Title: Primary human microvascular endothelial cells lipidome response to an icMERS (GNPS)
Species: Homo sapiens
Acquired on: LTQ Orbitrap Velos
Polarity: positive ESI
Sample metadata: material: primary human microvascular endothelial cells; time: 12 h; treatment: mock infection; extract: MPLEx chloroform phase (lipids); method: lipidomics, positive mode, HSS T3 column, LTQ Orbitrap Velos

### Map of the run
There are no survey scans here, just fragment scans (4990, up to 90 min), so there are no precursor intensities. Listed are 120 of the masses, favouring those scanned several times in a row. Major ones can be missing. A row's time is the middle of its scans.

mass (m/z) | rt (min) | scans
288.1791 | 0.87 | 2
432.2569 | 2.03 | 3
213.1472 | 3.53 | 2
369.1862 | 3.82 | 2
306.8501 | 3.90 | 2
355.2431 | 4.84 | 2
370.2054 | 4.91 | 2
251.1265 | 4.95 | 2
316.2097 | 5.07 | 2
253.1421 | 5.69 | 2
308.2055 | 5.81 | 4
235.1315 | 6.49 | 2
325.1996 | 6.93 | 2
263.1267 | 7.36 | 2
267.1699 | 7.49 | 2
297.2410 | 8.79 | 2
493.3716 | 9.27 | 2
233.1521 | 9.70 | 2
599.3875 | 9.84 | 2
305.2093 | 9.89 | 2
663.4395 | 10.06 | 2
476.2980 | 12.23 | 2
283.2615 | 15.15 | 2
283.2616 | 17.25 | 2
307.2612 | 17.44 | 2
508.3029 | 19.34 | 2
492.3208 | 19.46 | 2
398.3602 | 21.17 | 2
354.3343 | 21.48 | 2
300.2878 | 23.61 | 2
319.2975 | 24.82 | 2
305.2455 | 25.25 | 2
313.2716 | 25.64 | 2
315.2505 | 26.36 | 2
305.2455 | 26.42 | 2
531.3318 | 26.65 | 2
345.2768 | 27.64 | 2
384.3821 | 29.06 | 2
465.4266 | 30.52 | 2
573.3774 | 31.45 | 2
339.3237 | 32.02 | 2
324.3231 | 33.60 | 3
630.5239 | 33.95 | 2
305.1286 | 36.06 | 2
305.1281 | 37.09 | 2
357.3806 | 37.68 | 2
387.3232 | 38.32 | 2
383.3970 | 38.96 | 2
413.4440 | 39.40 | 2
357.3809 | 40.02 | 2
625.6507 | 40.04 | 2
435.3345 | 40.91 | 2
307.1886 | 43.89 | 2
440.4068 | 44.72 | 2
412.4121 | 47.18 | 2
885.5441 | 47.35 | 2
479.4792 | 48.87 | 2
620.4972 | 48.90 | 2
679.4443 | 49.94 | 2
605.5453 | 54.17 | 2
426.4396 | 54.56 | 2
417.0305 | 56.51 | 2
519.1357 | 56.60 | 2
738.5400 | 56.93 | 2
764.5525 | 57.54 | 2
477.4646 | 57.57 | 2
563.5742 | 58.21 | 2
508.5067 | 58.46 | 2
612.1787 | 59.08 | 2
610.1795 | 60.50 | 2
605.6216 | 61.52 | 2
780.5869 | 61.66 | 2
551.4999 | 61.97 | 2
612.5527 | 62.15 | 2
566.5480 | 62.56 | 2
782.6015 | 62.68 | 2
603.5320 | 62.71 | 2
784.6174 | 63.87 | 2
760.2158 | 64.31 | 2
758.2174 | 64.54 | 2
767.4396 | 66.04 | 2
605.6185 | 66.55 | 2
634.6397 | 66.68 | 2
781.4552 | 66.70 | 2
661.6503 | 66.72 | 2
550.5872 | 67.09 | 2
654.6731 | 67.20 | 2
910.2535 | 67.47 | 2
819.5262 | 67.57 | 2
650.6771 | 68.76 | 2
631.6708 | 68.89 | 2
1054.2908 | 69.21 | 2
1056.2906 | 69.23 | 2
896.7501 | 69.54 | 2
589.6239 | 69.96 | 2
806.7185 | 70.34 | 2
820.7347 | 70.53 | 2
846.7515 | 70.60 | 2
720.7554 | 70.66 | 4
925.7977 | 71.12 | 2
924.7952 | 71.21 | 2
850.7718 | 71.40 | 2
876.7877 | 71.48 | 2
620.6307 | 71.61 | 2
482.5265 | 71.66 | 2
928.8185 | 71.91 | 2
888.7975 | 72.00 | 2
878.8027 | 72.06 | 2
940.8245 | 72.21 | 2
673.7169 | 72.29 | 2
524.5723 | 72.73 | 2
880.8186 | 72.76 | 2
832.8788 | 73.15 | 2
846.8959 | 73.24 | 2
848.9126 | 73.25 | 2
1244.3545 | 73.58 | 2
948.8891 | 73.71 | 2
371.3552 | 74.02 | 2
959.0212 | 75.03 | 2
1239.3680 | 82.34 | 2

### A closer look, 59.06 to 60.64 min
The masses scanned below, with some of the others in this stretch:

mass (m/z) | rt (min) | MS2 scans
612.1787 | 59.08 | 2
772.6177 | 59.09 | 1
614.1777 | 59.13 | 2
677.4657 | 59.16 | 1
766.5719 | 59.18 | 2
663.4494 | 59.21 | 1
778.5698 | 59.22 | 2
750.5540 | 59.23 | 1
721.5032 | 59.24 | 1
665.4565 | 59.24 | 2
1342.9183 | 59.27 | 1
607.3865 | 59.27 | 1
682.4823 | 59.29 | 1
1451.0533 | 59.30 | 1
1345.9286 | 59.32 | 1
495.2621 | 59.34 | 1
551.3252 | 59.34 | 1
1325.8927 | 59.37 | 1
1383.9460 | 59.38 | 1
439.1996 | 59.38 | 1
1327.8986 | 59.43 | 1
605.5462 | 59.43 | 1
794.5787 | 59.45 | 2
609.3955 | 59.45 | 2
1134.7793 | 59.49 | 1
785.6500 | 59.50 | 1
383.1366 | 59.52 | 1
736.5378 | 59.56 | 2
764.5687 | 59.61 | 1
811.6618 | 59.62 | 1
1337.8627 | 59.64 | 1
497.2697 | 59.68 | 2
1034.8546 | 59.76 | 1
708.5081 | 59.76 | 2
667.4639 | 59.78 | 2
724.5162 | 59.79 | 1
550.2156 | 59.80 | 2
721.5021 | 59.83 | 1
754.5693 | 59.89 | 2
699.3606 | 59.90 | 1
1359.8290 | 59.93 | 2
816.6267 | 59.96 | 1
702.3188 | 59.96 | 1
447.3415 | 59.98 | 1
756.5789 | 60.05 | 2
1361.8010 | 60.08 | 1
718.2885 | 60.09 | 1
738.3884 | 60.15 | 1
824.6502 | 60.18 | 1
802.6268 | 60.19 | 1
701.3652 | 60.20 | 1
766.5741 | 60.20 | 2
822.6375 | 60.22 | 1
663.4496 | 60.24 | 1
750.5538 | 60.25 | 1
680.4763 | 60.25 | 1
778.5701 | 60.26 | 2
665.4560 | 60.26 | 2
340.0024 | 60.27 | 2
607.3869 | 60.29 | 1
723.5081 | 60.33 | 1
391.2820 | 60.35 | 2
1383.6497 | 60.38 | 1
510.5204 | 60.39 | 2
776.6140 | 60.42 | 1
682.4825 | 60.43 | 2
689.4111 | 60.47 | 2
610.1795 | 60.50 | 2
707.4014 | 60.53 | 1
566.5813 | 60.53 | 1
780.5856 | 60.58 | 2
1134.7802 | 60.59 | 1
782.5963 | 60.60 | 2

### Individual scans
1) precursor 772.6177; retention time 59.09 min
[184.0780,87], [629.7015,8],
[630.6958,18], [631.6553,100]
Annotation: Ion formula probably C44H87NO7P+. Much of the strong signal is not assigned to this ion.

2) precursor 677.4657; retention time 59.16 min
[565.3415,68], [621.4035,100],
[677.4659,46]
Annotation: Ion formula probably C43H66O4P+. Estimated probability 0.52.
Annotated peaks: 677.4659: C43H66O4P+ (precursor); 621.4035: C39H58O4P+ loss of C4H8; 565.3415: C35H50O4P+ loss of C8H16

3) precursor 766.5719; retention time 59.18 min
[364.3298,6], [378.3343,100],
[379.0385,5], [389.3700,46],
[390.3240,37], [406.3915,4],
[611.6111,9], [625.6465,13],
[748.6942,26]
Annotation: Ion formula probably C44H81NO7P+. A better scan would help confirm this. Estimated probability 0.68.
Annotated peaks: 611.6111: C43H79O+ loss of CH2NO6P; 378.3343: C24H44NO2+

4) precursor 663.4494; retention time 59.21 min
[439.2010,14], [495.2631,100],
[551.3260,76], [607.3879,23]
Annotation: [M+H]+ of C42H63O4P; probably Tris(2,4-di-tert-butylphenyl)phosphate, CC(C)(C)c1ccc(OP(=O)(Oc2ccc(C(C)(C)C)cc2C(C)(C)C)Oc2ccc(C(C)(C)C)cc2C(C)(C)C)c(C(C)(C)C)c1 or a near isomer. Estimated probability 0.75. Likely class: Organic phosphoric acids and derivatives.
Annotated peaks: 607.3879: C38H56O4P+ loss of C4H8; 551.3260: C34H48O4P+ loss of C8H16; 495.2631: C30H40O4P+ loss of C12H24; 439.2010: C26H32O4P+
Chance of each structure for C42H63O4P [M+H]+: 0.40 Tris(2,4-di-tert-butylphenyl)phosphate, CC(C)(C)c1ccc(OP(=O)(Oc2ccc(C(C)(C)C)cc2C(C)(C)C)Oc2ccc(C(C)(C)C)cc2C(C)(C)C)c(C(C)(C)C)c1; 0.04 tris(3,5-ditert-butylphenyl) phosphate, CC(C)(C)c1cc(OP(=O)(Oc2cc(C(C)(C)C)cc(C(C)(C)C)c2)Oc2cc(C(C)(C)C)cc(C(C)(C)C)c2)cc(C(C)(C)C)c1; 0.56 other

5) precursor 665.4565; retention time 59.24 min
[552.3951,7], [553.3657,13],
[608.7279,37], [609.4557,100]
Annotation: Composition C42H64O4P+; not identified further. The selected precursor is its M+2 isotope peak.

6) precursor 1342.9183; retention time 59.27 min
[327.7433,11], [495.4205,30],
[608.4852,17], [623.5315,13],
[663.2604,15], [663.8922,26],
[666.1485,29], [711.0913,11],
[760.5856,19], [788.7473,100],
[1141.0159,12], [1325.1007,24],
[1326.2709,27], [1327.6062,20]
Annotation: Composition C84H130NO8P2+; not identified further. Another ion of the same compound would help confirm this. Much of the strong signal is not assigned to this ion.

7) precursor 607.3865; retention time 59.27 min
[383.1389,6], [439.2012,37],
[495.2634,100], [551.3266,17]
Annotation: C38H56O4P+; most likely C38H55O4P as [M+H]+. No structure assigned. Estimated probability 0.88. Likely class: Organic phosphoric acids and derivatives.
Annotated peaks: 551.3266: C34H48O4P+ loss of C4H8; 495.2634: C30H40O4P+ loss of C8H16; 439.2012: C26H32O4P+ loss of C12H24; 383.1389: C22H24O4P+
Chance of each structure for C38H55O4P [M+H]+: 0.16 CC(C)(C)c1ccc(OP(=O)(Oc2ccc(C(C)(C)C)cc2C(C)(C)C)Oc2ccc(C(C)(C)C)cc2C(C)(C)C)cc1 (in silico); 0.04 (2-tert-butylphenyl) bis(2,4-ditert-butylphenyl) phosphate, CC(C)(C)c1ccc(OP(=O)(Oc2ccccc2C(C)(C)C)Oc2ccc(C(C)(C)C)cc2C(C)(C)C)c(C(C)(C)C)c1; 0.80 other

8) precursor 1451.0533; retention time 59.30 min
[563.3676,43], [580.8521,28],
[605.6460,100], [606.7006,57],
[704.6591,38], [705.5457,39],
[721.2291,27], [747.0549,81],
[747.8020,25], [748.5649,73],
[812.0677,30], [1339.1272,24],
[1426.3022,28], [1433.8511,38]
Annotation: Ion formula probably C79H154NO17P2+. A better scan would help confirm this. Much of the strong signal is not assigned to this ion.

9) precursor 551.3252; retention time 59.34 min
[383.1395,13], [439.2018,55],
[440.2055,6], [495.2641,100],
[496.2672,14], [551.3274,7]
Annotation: C34H48O4P+; most likely C34H47O4P as [M+H]+. No structure assigned. Estimated probability 0.75.
Annotated peaks: 551.3274: C34H48O4P+ (precursor); 495.2641: C30H40O4P+ loss of C4H8; 439.2018: C26H32O4P+ loss of C8H16; 383.1395: C22H24O4P+ loss of C12H24
Chance of each structure for C34H47O4P [M+H]+: 0.28 bis(2,4-ditert-butylphenyl) phenyl phosphate, CC(C)(C)c1ccc(OP(=O)(Oc2ccccc2)Oc2ccc(C(C)(C)C)cc2C(C)(C)C)c(C(C)(C)C)c1; 0.03 CC(C)(C)c1ccc(OP(=O)(Oc2ccc(C(C)(C)C)cc2)Oc2ccc(C(C)(C)C)cc2C(C)(C)C)cc1 (in silico); 0.69 other

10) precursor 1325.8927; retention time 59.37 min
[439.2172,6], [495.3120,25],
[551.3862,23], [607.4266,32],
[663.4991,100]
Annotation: Ion formula probably C84H127O8P2+. Another ion of the same compound would help confirm this. Much of the strong signal is not assigned to this ion.

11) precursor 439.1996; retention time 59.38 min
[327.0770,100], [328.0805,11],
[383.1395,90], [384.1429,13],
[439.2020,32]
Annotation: C26H32O4P+; most likely C26H31O4P as [M+H]+. No structure assigned. Estimated probability 0.78.
Annotated peaks: 439.2020: C26H32O4P+ (precursor); 383.1395: C22H24O4P+ loss of C4H8; 327.0770: C18H16O4P+ loss of C8H16

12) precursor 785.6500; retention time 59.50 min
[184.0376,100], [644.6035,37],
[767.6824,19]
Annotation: Likely the lipid SM 40:2;O2 (C45H89N2O6P, [M+H]+). Estimated probability 0.84.
Annotated peaks: 184.0376: C11H6NO2+

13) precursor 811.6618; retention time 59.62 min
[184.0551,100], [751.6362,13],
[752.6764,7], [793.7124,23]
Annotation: Ion formula probably C47H92N2O6P+. A better scan would help confirm this. Much of the strong signal is not assigned to this ion.

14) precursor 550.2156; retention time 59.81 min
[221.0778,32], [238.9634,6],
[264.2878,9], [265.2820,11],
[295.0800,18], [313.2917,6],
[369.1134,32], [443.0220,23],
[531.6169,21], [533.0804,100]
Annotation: Reads as siloxane background ion. A better scan would help confirm this. Estimated probability 0.93.

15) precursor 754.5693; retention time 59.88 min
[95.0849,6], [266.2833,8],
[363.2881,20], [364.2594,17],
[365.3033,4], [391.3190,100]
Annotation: Composition C43H81NO7P+; not identified further. Estimated probability 1.00. Likely class: Glycerophospholipids.
Annotated peaks: 391.3190: C25H43O3+; 365.3033: C23H41O3+; 364.2594: C18H39NO4P+; 363.2881: C23H39O3+; 266.2833: C18H36N+; 95.0849: C7H11+

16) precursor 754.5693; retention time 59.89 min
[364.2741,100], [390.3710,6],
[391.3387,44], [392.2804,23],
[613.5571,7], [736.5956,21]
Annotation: [M+H]+ of PE O-38:4, C43H80NO7P. A better scan would help confirm this. Estimated probability 0.90.
Annotated peaks: 390.3710: C26H48NO+

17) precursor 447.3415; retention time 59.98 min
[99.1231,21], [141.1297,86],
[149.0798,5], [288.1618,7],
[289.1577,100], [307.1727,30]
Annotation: Ion formula probably C26H48NaO4+. Much of the strong signal is not assigned to this ion.

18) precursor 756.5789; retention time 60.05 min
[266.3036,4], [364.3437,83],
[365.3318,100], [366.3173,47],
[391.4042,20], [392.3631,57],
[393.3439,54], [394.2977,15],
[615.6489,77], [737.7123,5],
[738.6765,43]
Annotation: Ion formula probably C43H81NO7P+. The selected precursor is its M+2 isotope peak.

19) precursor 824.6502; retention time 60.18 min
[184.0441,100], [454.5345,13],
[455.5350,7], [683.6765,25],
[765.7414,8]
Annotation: Ion formula probably C48H91NO7P+. A better scan would help confirm this.

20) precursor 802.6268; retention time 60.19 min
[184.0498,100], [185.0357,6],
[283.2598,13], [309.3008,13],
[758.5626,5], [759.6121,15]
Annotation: Ion formula probably C45H89NO8P+.

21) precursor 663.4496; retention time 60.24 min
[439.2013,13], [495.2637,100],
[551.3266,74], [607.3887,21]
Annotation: [M+H]+ of C42H63O4P; probably Tris(2,4-di-tert-butylphenyl)phosphate, CC(C)(C)c1ccc(OP(=O)(Oc2ccc(C(C)(C)C)cc2C(C)(C)C)Oc2ccc(C(C)(C)C)cc2C(C)(C)C)c(C(C)(C)C)c1 or a near isomer. Estimated probability 0.75. Likely class: Organic phosphoric acids and derivatives.
Annotated peaks: 607.3887: C38H56O4P+ loss of C4H8; 551.3266: C34H48O4P+ loss of C8H16; 495.2637: C30H40O4P+ loss of C12H24; 439.2013: C26H32O4P+
Chance of each structure for C42H63O4P [M+H]+: 0.40 Tris(2,4-di-tert-butylphenyl)phosphate, CC(C)(C)c1ccc(OP(=O)(Oc2ccc(C(C)(C)C)cc2C(C)(C)C)Oc2ccc(C(C)(C)C)cc2C(C)(C)C)c(C(C)(C)C)c1; 0.04 tris(3,5-ditert-butylphenyl) phosphate, CC(C)(C)c1cc(OP(=O)(Oc2cc(C(C)(C)C)cc(C(C)(C)C)c2)Oc2cc(C(C)(C)C)cc(C(C)(C)C)c2)cc(C(C)(C)C)c1; 0.56 other

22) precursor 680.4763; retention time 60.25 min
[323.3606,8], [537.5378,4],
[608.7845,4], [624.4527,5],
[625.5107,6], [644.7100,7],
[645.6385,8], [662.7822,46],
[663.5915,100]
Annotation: Ion formula probably C42H67NO4P+. Another ion of the same compound would help confirm this. Much of the strong signal is not assigned to this ion.

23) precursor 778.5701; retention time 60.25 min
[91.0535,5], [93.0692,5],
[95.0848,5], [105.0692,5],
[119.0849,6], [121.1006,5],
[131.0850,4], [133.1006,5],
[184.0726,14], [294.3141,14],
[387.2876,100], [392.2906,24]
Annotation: Composition C45H81NO7P+; not identified further. Estimated probability 1.00. Likely class: Glycerophospholipids.
Annotated peaks: 392.2906: C20H43NO4P+; 387.2876: C25H39O3+; 294.3141: C20H40N+; 184.0726: C5H15NO4P+; 133.1006: C10H13+; 131.0850: C10H11+; 121.1006: C9H13+; 119.0849: C9H11+; 105.0692: C8H9+; 95.0848: C7H11+; 93.0692: C7H9+; 91.0535: C7H7+

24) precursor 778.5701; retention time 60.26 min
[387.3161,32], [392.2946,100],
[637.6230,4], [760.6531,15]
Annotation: Ion formula probably C45H81NO7P+. Estimated probability 0.82. Likely class: Glycerophospholipids.
Annotated peaks: 392.2946: C27H38NO+

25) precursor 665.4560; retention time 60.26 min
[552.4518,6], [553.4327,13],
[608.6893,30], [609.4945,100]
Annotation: Composition C42H64O4P+; not identified further. The selected precursor is its M+2 isotope peak.

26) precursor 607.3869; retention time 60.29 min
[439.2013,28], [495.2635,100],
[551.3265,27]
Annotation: C38H56O4P+; most likely C38H55O4P as [M+H]+. No structure assigned. Estimated probability 0.88. Likely class: Organic phosphoric acids and derivatives.
Annotated peaks: 551.3265: C34H48O4P+ loss of C4H8; 495.2635: C30H40O4P+ loss of C8H16; 439.2013: C26H32O4P+ loss of C12H24
Chance of each structure for C38H55O4P [M+H]+: 0.16 CC(C)(C)c1ccc(OP(=O)(Oc2ccc(C(C)(C)C)cc2C(C)(C)C)Oc2ccc(C(C)(C)C)cc2C(C)(C)C)cc1 (in silico); 0.04 (2-tert-butylphenyl) bis(2,4-ditert-butylphenyl) phosphate, CC(C)(C)c1ccc(OP(=O)(Oc2ccccc2C(C)(C)C)Oc2ccc(C(C)(C)C)cc2C(C)(C)C)c(C(C)(C)C)c1; 0.80 other

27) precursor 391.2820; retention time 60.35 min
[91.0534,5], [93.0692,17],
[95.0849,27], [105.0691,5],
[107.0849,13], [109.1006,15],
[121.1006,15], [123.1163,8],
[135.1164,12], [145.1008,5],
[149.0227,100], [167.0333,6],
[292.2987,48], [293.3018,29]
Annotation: C24H39O4+; most likely C24H38O4 as [M+H]+. No structure assigned. Estimated probability 1.00.
Annotated peaks: 167.0333: C8H7O4+; 149.0227: C8H5O3+; 145.1008: C11H13+; 135.1164: C10H15+; 123.1163: C9H15+; 121.1006: C9H13+; 109.1006: C8H13+; 107.0849: C8H11+; 105.0691: C8H9+; 95.0849: C7H11+; 93.0692: C7H9+; 91.0534: C7H7+
Chance of each structure for C24H38O4 [M+H]+: 0.17 Dioctyl Phthalate, CCCCCCCCOC(=O)c1ccccc1C(=O)OCCCCCCCC; 0.04 20-acetyloxyicosa-9,11-diynyl acetate, CC(=O)OCCCCCCCCC#CC#CCCCCCCCCOC(C)=O; 0.03 dimethyl docosa-10,12-diynedioate, COC(=O)CCCCCCCCC#CC#CCCCCCCCCC(=O)OC; 0.03 bis[(2E)-3,7-dimethylocta-2,6-dienyl] butanedioate, CC(C)=CCCC(C)=CCOC(=O)CCC(=O)OCC=C(C)CCC=C(C)C; 0.73 other

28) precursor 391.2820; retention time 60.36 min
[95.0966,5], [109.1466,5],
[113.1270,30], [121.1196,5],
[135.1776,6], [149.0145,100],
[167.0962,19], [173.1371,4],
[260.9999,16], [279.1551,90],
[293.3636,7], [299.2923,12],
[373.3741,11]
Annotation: Ion formula probably C24H39O4+. Much of the strong signal is not assigned to this ion.

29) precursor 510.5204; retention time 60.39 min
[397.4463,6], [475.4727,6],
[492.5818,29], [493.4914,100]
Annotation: Ion formula probably C33H68NO2+. A better scan would help confirm this.

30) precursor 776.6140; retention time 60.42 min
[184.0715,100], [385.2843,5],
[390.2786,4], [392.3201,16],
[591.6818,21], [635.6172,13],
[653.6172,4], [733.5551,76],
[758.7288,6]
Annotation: phosphatidylcholine; PC 35:0; C43H86NO8P; [M+H]+.
Annotated peaks: 390.2786: C27H36NO+; 385.2843: C22H42O3P+; 184.0715: C5H15NO4P+

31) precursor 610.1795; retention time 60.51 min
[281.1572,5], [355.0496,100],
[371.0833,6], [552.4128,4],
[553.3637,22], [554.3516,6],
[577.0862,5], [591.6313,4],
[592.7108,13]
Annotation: Reads as siloxane background ion. A better scan would help confirm this. Estimated probability 0.93.

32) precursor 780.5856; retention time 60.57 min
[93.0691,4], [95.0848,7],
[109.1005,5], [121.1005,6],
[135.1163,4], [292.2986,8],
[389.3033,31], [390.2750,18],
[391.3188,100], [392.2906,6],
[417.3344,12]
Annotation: C45H83NO7P+; most likely C45H82NO7P as [M+H]+. No structure assigned. Estimated probability 0.97. Likely class: Glycerophospholipids.
Annotated peaks: 417.3344: C27H45O3+; 392.2906: C20H43NO4P+; 391.3188: C25H43O3+; 390.2750: C20H41NO4P+; 389.3033: C25H41O3+; 292.2986: C20H38N+; 135.1163: C10H15+; 121.1005: C9H13+; 109.1005: C8H13+; 95.0848: C7H11+; 93.0691: C7H9+

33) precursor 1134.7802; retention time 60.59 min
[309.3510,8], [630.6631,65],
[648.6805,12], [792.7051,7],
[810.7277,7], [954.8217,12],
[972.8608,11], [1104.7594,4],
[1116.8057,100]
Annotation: Ion formula probably C60H112NO18+. A better scan would help confirm this. Much of the strong signal is not assigned to this ion.

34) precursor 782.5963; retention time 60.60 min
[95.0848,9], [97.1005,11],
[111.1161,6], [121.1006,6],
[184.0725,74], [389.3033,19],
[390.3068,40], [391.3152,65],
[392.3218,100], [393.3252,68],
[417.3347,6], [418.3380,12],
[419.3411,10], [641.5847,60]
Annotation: Low-mass fragments fit 121.1006 C9H13+, 111.1161 C8H15+, 97.1005 C7H13+, 95.0848 C7H11+. No confident formula. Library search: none.

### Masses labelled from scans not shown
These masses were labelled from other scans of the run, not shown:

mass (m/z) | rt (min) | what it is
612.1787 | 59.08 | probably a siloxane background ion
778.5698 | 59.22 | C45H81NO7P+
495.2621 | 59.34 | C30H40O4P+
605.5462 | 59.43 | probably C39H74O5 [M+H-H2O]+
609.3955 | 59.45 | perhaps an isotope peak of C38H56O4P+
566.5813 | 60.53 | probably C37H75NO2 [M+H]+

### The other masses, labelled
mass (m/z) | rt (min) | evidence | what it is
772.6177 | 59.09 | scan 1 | tentatively C44H87NO7P+ (the spectrum may be mixed)
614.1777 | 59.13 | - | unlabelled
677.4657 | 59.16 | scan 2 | tentatively C43H66O4P+
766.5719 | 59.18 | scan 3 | tentatively C44H81NO7P+
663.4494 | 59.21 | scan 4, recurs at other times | likely Tris(2,4-di-tert-butylphenyl)phosphate or an isomer, C42H63O4P [M+H]+, usually a lab contaminant (perhaps background, or a peak's tail)
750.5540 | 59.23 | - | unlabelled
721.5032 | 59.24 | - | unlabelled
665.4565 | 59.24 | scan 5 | perhaps an isotope peak of C42H64O4P+
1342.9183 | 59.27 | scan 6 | probably C84H130NO8P2+ (the spectrum may be mixed)
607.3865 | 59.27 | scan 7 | probably C38H55O4P [M+H]+
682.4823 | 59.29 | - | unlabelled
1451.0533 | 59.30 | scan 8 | tentatively C79H154NO17P2+ (the spectrum may be mixed)
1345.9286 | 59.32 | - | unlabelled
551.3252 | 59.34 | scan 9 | probably C34H47O4P [M+H]+
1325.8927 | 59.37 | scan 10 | tentatively C84H127O8P2+ (the spectrum may be mixed)
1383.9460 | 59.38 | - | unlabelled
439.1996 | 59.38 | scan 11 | probably C26H31O4P [M+H]+
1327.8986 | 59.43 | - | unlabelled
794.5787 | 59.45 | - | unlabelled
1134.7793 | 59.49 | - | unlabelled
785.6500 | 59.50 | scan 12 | likely SM 40:2;O2, C45H89N2O6P [M+H]+
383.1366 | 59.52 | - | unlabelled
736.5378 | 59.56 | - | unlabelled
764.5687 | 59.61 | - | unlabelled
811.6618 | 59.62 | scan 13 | tentatively C47H92N2O6P+ (the spectrum may be mixed)
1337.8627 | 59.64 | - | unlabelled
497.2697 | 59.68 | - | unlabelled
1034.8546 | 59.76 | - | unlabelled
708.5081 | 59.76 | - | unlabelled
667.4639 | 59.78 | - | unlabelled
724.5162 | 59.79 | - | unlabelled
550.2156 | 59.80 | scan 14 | probably a siloxane background ion
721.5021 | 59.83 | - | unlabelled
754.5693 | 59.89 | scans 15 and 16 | likely PE O-38:4, C43H80NO7P [M+H]+
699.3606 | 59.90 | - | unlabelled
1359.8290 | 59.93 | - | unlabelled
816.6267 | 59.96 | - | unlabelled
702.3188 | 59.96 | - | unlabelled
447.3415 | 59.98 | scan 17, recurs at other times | tentatively C26H48NaO4+ (the spectrum may be mixed) (perhaps background, or a peak's tail)
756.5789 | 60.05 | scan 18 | perhaps an isotope peak of C43H81NO7P+
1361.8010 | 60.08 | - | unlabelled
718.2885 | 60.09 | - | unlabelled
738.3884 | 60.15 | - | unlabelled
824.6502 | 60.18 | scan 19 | tentatively C48H91NO7P+
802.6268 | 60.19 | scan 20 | tentatively C45H89NO8P+
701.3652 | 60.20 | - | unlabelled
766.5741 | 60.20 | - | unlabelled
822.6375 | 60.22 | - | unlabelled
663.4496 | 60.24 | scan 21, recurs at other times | likely Tris(2,4-di-tert-butylphenyl)phosphate or an isomer, C42H63O4P [M+H]+, usually a lab contaminant (perhaps background, or a peak's tail)
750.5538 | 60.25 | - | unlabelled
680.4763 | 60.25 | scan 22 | tentatively C42H67NO4P+ (the spectrum may be mixed)
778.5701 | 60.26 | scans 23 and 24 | C45H81NO7P+
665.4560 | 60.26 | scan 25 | perhaps an isotope peak of C42H64O4P+
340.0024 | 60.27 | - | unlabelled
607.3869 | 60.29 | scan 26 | probably C38H55O4P [M+H]+
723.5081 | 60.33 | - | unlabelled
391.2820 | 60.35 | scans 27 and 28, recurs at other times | probably C24H38O4 [M+H]+ (perhaps background, or a peak's tail)
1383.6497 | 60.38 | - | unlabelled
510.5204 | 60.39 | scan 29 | tentatively C33H68NO2+
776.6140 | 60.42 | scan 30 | PC 35:0, C43H86NO8P [M+H]+
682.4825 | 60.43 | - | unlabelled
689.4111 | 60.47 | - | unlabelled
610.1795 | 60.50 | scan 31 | probably a siloxane background ion
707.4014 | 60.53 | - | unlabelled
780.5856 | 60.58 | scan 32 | probably C45H82NO7P [M+H]+
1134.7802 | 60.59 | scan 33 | tentatively C60H112NO18+ (the spectrum may be mixed)
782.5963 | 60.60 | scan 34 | unlabelled